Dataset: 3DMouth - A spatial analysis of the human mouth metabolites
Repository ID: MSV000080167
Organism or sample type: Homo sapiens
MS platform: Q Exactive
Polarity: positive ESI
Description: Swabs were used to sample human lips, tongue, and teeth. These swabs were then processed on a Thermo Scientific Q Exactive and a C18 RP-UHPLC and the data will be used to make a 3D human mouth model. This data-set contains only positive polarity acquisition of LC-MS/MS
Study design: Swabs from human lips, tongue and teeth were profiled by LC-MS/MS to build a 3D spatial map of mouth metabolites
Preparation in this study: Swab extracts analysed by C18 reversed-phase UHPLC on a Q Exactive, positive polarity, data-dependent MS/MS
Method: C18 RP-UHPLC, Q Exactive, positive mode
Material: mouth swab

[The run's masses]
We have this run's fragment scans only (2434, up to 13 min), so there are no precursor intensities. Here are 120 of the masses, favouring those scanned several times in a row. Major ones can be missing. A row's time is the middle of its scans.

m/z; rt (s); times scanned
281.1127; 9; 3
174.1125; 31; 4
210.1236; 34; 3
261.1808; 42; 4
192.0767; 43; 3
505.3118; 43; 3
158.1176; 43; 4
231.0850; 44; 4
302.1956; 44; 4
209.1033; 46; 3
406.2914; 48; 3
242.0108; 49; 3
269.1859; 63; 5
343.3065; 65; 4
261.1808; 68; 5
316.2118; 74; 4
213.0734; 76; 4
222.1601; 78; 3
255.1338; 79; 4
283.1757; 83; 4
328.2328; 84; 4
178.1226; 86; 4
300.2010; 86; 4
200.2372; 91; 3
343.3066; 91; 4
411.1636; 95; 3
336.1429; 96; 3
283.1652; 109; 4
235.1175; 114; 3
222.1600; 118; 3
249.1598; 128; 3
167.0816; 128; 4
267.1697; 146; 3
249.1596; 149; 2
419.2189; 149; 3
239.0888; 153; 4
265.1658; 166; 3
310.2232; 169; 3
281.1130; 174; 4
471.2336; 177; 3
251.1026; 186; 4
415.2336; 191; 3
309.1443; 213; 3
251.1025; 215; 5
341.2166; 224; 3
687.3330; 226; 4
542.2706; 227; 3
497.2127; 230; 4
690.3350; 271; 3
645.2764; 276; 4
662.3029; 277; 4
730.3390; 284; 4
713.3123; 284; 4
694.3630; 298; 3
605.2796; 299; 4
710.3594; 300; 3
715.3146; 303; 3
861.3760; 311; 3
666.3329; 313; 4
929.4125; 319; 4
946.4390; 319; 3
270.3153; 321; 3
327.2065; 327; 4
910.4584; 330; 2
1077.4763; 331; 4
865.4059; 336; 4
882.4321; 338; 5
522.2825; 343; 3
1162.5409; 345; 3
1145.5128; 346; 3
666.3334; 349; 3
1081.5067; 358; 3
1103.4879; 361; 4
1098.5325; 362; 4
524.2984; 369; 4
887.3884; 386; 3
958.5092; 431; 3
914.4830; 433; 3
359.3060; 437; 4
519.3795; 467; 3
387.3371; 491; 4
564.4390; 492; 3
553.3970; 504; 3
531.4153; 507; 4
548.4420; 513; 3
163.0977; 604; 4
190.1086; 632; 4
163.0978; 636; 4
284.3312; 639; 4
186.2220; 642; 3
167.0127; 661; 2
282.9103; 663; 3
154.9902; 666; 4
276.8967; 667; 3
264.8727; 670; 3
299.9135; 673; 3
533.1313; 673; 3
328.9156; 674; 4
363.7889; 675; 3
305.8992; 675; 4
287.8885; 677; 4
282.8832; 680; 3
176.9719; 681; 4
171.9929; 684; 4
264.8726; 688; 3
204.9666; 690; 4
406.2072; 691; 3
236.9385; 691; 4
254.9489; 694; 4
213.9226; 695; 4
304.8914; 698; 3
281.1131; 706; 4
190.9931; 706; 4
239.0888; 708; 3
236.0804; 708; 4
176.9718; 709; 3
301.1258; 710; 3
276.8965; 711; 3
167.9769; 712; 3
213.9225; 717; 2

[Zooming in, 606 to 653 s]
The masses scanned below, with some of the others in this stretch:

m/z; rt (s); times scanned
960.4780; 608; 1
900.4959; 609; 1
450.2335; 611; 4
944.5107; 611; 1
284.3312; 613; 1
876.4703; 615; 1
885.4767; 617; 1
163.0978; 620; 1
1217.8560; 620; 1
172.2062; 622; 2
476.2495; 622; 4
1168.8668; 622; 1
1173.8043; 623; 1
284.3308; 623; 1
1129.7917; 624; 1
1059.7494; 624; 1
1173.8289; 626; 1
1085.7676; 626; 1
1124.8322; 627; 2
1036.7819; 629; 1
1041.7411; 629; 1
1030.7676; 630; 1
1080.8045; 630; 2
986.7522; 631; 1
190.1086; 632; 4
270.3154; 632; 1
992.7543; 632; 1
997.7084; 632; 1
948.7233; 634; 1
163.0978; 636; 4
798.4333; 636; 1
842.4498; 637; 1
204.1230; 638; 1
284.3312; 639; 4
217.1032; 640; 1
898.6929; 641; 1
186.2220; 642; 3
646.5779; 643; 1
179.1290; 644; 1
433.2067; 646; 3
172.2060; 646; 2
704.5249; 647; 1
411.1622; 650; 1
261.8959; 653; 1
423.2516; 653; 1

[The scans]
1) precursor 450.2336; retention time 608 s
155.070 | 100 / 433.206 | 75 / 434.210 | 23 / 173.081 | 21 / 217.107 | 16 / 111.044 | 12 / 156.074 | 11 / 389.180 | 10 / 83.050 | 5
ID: [M+NH4]+ of C20H32O10, probably 1,4,7,14,17,20-hexaoxacyclohexacosane-8,13,21,26-tetrone, O=C1CCCCC(=O)OCCOCCOC(=O)CCCCC(=O)OCCOCCO1. (p = 0.74).
Structure candidates for C20H32O10 [M+NH4]+, most likely first:
  0.74 1,4,7,14,17,20-hexaoxacyclohexacosane-8,13,21,26-tetrone, O=C1CCCCC(=O)OCCOCCOC(=O)CCCCC(=O)OCCOCCO1
  0.26 something else
Assigned peaks:
  433.206: C20H33O10+ (loss of NH3)
  389.180: C18H29O9+ (loss of C2H7NO)
  217.107: C10H17O5+
  111.044: C6H7O2+
  83.050: C5H7O+

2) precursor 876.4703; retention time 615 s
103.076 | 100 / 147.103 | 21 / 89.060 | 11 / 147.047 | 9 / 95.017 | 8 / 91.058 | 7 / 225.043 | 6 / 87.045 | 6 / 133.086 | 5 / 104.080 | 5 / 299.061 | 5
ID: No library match. No formula scored well. Small ions: 89.060 C4H9O2+, 87.045 C4H7O2+.

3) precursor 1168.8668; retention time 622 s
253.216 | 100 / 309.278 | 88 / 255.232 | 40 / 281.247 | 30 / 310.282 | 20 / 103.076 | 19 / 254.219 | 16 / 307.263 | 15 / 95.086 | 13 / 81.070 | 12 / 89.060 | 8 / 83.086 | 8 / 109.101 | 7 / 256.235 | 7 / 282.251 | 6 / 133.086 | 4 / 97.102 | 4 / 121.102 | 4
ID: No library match. No formula scored well. Small ions: 109.101 C8H13+, 95.086 C7H11+, 89.060 C4H9O2+, 83.086 C6H11+, 81.070 C6H9+.

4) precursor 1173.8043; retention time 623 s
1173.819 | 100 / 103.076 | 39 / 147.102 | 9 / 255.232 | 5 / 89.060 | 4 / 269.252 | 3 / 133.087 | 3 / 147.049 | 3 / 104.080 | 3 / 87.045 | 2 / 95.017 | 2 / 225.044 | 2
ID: Ion formula probably C58H118NaO21+. (p = 0.58).
Assigned peaks:
  1173.819: precursor
  255.232: C16H31O2+
  147.102: C7H15O3+
  133.087: C6H13O3+
  103.076: C5H11O2+
  89.060: C4H9O2+
  87.045: C4H7O2+

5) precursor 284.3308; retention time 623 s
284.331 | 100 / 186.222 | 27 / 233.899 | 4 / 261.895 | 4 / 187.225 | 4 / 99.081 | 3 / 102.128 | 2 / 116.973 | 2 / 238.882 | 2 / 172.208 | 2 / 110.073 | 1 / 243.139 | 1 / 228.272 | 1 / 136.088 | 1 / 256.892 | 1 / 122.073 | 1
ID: Ion formula probably C19H42N+. This scan alone may not settle the call. (p = 0.81).
Assigned peaks:
  284.331: precursor
  186.222: C12H28N+ (loss of C7H14)
  102.128: C6H16N+

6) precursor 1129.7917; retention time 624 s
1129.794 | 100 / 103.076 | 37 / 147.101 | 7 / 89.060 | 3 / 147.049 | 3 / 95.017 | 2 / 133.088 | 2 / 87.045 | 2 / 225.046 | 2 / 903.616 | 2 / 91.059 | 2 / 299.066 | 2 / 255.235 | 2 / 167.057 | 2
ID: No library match. No formula scored well. Small ions: 89.060 C4H9O2+, 87.045 C4H7O2+.

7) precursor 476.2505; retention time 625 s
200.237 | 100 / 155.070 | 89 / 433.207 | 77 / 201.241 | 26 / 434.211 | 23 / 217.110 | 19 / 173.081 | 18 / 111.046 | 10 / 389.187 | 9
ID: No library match. Formula candidates: C22H38NO10+, score 0.40. Small ions: 111.046 C6H7O2+.

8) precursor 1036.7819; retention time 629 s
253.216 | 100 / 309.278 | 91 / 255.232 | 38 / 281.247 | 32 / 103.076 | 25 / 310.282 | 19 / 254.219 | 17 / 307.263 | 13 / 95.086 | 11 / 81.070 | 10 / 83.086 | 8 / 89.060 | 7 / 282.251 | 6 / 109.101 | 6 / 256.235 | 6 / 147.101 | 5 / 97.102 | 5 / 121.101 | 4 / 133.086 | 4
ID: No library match. No formula scored well. Small ions: 109.101 C8H13+, 95.086 C7H11+, 89.060 C4H9O2+, 83.086 C6H11+, 81.070 C6H9+.

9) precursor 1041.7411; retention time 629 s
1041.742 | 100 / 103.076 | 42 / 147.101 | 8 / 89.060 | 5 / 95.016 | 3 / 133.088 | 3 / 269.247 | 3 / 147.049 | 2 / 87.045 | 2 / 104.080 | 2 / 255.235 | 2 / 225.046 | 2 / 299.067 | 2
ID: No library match. No formula scored well. Small ions: 89.060 C4H9O2+, 87.045 C4H7O2+.

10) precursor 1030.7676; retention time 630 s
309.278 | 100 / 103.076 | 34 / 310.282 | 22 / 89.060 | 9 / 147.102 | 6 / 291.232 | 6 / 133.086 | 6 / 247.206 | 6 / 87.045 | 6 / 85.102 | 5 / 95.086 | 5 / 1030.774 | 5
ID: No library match. No formula scored well. Small ions: 89.060 C4H9O2+, 87.045 C4H7O2+, 85.102 C6H13+.

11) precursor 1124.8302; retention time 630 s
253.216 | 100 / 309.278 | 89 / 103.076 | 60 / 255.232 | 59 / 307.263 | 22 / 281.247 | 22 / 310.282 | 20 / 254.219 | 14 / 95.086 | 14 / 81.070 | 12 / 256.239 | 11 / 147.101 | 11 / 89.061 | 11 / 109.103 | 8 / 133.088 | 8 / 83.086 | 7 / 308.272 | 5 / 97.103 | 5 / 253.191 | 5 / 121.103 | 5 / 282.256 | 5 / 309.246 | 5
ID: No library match. No formula scored well. Small ions: 109.103 C8H13+, 97.103 C7H13+, 95.086 C7H11+, 89.061 C4H9O2+, 83.086 C6H11+, 81.070 C6H9+.

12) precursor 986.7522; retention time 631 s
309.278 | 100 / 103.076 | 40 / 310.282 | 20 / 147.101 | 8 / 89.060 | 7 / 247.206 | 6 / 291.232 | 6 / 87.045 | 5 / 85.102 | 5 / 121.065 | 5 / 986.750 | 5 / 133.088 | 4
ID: Ion formula probably C55H104NO13+. (p = 0.53).
Structure candidates for C55H100O13 [M+NH4]+, most likely first:
  0.17 CCCCCCCCC=CCCCCCCCC(=O)OCCOCCOCCOCCOCCOCCOCCOCCOCCOCCOCCOc1ccc(CCCCCCCCC)cc1 (in silico)
  0.83 something else
Assigned peaks:
  986.750: precursor
  309.278: C20H37O2+
  291.232: C19H31O2+
  247.206: C17H27O+
  147.101: C7H15O3+
  121.065: C8H9O+
  103.076: C5H11O2+
  87.045: C4H7O2+
  85.102: C6H13+

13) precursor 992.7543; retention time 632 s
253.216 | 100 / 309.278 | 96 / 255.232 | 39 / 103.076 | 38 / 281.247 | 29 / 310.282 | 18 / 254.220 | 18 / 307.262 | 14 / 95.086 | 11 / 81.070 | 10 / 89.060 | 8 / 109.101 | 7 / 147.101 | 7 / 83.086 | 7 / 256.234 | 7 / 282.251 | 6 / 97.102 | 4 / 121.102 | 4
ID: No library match. No formula scored well. Small ions: 109.101 C8H13+, 95.086 C7H11+, 89.060 C4H9O2+, 83.086 C6H11+, 81.070 C6H9+.

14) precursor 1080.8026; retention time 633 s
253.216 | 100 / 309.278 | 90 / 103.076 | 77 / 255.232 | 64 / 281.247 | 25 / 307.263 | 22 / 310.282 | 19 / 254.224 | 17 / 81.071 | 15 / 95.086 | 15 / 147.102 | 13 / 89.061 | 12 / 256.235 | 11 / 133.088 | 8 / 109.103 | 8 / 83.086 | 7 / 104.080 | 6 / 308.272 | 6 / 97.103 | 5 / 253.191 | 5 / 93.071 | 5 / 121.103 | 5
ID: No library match. No formula scored well. Small ions: 95.086 C7H11+, 89.061 C4H9O2+, 83.086 C6H11+, 81.071 C6H9+.

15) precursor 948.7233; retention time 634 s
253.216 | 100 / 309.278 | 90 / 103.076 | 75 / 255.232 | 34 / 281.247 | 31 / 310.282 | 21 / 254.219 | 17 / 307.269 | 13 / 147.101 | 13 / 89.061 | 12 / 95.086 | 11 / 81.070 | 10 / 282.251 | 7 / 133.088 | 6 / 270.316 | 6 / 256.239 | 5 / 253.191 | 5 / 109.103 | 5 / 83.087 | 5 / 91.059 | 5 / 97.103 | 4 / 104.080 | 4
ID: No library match. No formula scored well. Small ions: 109.103 C8H13+, 95.086 C7H11+, 89.061 C4H9O2+, 83.087 C6H11+, 81.070 C6H9+.

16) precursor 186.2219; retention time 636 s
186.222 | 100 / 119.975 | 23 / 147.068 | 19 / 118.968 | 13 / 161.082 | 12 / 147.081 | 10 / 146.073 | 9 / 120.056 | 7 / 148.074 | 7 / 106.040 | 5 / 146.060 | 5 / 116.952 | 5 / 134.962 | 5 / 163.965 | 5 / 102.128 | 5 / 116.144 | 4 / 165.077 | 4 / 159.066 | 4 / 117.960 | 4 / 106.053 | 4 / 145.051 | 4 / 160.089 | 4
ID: Ion formula probably C12H28N+. May be an in-source fragment.

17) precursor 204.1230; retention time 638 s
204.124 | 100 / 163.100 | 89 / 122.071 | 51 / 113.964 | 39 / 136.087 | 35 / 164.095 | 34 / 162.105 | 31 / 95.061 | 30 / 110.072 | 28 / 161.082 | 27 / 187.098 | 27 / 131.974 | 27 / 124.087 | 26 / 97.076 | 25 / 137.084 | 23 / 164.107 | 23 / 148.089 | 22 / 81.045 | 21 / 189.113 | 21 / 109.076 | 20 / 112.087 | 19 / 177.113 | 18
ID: Ion formula C10H14N5+; adduct and structure open. (p = 1.00).
Assigned peaks:
  204.124: precursor
  187.098: C10H11N4+ (loss of NH3)
  164.107: C8H12N4+•
  161.082: C8H9N4+ (loss of C2H5N)
  137.084: C6H9N4+ (loss of C4H5N)
  136.087: C7H10N3+ (loss of C3H4N2)
  124.087: C6H10N3+ (loss of C4H4N2)
  122.071: C6H8N3+ (loss of C4H6N2)
  112.087: C5H10N3+ (loss of C5H4N2)
  110.072: C5H8N3+ (loss of C5H6N2)
  109.076: C6H9N2+ (loss of C4H5N3)
  97.076: C5H9N2+
  95.061: C5H7N2+
  81.045: C4H5N2+

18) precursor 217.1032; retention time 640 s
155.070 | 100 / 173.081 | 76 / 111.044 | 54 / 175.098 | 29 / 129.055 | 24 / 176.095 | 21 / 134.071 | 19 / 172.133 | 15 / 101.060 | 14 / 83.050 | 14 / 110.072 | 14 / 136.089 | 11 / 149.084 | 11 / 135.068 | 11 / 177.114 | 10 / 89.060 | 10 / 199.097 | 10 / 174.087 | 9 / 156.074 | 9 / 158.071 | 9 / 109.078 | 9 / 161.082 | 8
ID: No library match. No formula scored well. Small ions: 109.078 C6H9N2+, 89.060 C4H9O2+.

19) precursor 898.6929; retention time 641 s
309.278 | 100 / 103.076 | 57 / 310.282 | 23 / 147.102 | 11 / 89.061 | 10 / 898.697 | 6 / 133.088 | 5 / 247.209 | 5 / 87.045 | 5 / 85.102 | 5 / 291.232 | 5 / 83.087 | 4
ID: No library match. No formula scored well. Small ions: 89.061 C4H9O2+, 87.045 C4H7O2+.

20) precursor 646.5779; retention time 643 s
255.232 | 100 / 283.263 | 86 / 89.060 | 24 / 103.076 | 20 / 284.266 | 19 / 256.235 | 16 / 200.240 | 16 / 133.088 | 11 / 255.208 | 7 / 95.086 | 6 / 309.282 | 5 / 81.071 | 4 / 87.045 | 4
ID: Reads as inorganic or metal-containing ion. This scan alone may not settle the call. (p = 0.67)

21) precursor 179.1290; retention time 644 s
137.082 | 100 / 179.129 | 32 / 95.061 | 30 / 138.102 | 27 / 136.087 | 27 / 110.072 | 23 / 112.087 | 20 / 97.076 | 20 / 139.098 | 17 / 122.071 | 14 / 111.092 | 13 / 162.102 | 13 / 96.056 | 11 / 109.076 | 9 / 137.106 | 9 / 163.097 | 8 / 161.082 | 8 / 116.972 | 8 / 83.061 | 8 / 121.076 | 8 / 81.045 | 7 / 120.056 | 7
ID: Ion formula C9H15N4+; adduct and structure open. This scan alone may not settle the call. (p = 0.97).
Assigned peaks:
  179.129: precursor
  162.102: C9H12N3+ (loss of NH3)
  139.098: C6H11N4+ (loss of C3H4)
  138.102: C7H12N3+ (loss of C2H3N)
  137.082: C6H9N4+ (loss of C3H6)
  136.087: C7H10N3+ (loss of C2H5N)
  122.071: C6H8N3+ (loss of C3H7N)
  121.076: C7H9N2+ (loss of C2H6N2)
  120.056: C6H6N3+ (loss of C3H9N)
  112.087: C5H10N3+ (loss of C4H5N)
  111.092: C6H11N2+ (loss of C3H4N2)
  110.072: C5H8N3+ (loss of C4H7N)
  109.076: C6H9N2+ (loss of C3H6N2)
  97.076: C5H9N2+ (loss of C4H6N2)
  96.056: C4H6N3+ (loss of C5H9N)
  95.061: C5H7N2+ (loss of C4H8N2)
  83.061: C4H7N2+ (loss of C5H8N2)
  81.045: C4H5N2+ (loss of C5H10N2)

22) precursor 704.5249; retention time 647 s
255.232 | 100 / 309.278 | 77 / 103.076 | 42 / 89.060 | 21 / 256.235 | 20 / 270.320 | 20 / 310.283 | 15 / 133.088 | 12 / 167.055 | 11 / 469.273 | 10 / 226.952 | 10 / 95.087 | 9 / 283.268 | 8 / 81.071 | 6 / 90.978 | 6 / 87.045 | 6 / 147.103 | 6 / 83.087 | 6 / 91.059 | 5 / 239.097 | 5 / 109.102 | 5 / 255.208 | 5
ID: Ion formula probably C38H75NO8P+. (p = 0.58).
Structure candidates for C38H71O8P [M+NH4]+, most likely first:
  0.11 CCCCC=CCCCCCCCCCC(=O)OC(COC(=O)CCCCCCCCCC=CCCCCCC)COP(=O)(O)OC
  0.04 CCCCCC=CCC=CCCCCCCCCCC(=O)OC(COC(=O)CCCCCCCCCCCCC)COP(=O)(O)OC
  0.85 something else
Assigned peaks:
  309.278: C20H37O2+
  255.232: C16H31O2+
  147.103: C7H15O3+
  109.102: C8H13+
  103.076: C5H11O2+
  95.087: C7H11+
  87.045: C4H7O2+
  83.087: C6H11+
  81.071: C6H9+

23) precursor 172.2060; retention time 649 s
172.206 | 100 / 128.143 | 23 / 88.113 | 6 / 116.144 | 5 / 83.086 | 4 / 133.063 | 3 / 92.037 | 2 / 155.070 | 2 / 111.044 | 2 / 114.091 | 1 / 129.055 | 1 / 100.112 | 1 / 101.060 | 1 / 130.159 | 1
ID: Ion C11H26N+, likely [M+H]+ of C11H25N; structure open. (p = 0.84).
Assigned peaks:
  172.206: precursor
  130.159: C8H20N+ (loss of C3H6)
  128.143: C8H18N+ (loss of C3H8)
  116.144: C7H18N+ (loss of C4H8)
  100.112: C6H14N+ (loss of C5H12)
  88.113: C5H14N+ (loss of C6H12)
  83.086: C6H11+

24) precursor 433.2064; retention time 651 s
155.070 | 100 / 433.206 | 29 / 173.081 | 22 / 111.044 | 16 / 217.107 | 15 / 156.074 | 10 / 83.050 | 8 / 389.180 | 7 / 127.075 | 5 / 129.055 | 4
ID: [M+H]+ of C20H32O10; best candidate, uncertain: 1,4,7,14,17,20-hexaoxacyclohexacosane-8,13,21,26-tetrone, O=C1CCCCC(=O)OCCOCCOC(=O)CCCCC(=O)OCCOCCO1. (p = 0.67). Likely class: Carboxylic acids and derivatives.
Structure candidates for C20H32O10 [M+H]+, most likely first:
  0.67 1,4,7,14,17,20-hexaoxacyclohexacosane-8,13,21,26-tetrone, O=C1CCCCC(=O)OCCOCCOC(=O)CCCCC(=O)OCCOCCO1
  0.33 something else
Assigned peaks:
  433.206: precursor
  389.180: C18H29O9+ (loss of C2H4O)
  217.107: C10H17O5+
  129.055: C6H9O3+
  127.075: C7H11O2+
  111.044: C6H7O2+
  83.050: C5H7O+

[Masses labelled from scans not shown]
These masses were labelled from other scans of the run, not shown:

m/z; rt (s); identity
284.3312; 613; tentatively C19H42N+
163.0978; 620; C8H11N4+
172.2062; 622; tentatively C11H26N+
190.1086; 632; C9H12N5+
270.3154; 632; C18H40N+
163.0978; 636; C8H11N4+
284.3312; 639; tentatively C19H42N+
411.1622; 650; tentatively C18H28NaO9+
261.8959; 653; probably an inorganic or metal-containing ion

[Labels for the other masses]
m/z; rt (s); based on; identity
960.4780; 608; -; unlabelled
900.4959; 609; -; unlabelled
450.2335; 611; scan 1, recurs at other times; likely 1,4,7,14,17,20-hexaoxacyclohexacosane-8,13,21,26-tetrone, C20H32O10 [M+NH4]+, usually a lab contaminant (perhaps background, or a peak's tail)
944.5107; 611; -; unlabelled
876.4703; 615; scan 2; unlabelled
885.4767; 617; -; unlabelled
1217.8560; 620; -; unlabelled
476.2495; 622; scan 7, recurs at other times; unlabelled (perhaps background, or a peak's tail)
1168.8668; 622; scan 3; unlabelled
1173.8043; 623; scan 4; tentatively C58H118NaO21+
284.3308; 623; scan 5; tentatively C19H42N+
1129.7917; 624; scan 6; unlabelled
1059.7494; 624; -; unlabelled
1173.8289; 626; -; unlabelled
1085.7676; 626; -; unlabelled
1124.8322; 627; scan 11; unlabelled
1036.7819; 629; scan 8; unlabelled
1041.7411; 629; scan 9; unlabelled
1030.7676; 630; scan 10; unlabelled
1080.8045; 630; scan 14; unlabelled
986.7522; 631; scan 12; tentatively C55H104NO13+
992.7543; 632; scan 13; unlabelled
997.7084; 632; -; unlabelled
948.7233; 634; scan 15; unlabelled
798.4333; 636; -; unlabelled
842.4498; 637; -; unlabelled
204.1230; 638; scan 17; C10H14N5+
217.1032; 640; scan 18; unlabelled
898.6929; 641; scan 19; unlabelled
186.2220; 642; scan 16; tentatively C12H28N+
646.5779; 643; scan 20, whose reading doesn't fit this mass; unlabelled
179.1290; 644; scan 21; probably C9H15N4+
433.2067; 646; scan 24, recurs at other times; tentatively 1,4,7,14,17,20-hexaoxacyclohexacosane-8,13,21,26-tetrone, C20H32O10 [M+H]+, usually a lab contaminant (perhaps background, or a peak's tail)
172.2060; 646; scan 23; probably C11H25N [M+H]+
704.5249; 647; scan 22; tentatively C38H75NO8P+
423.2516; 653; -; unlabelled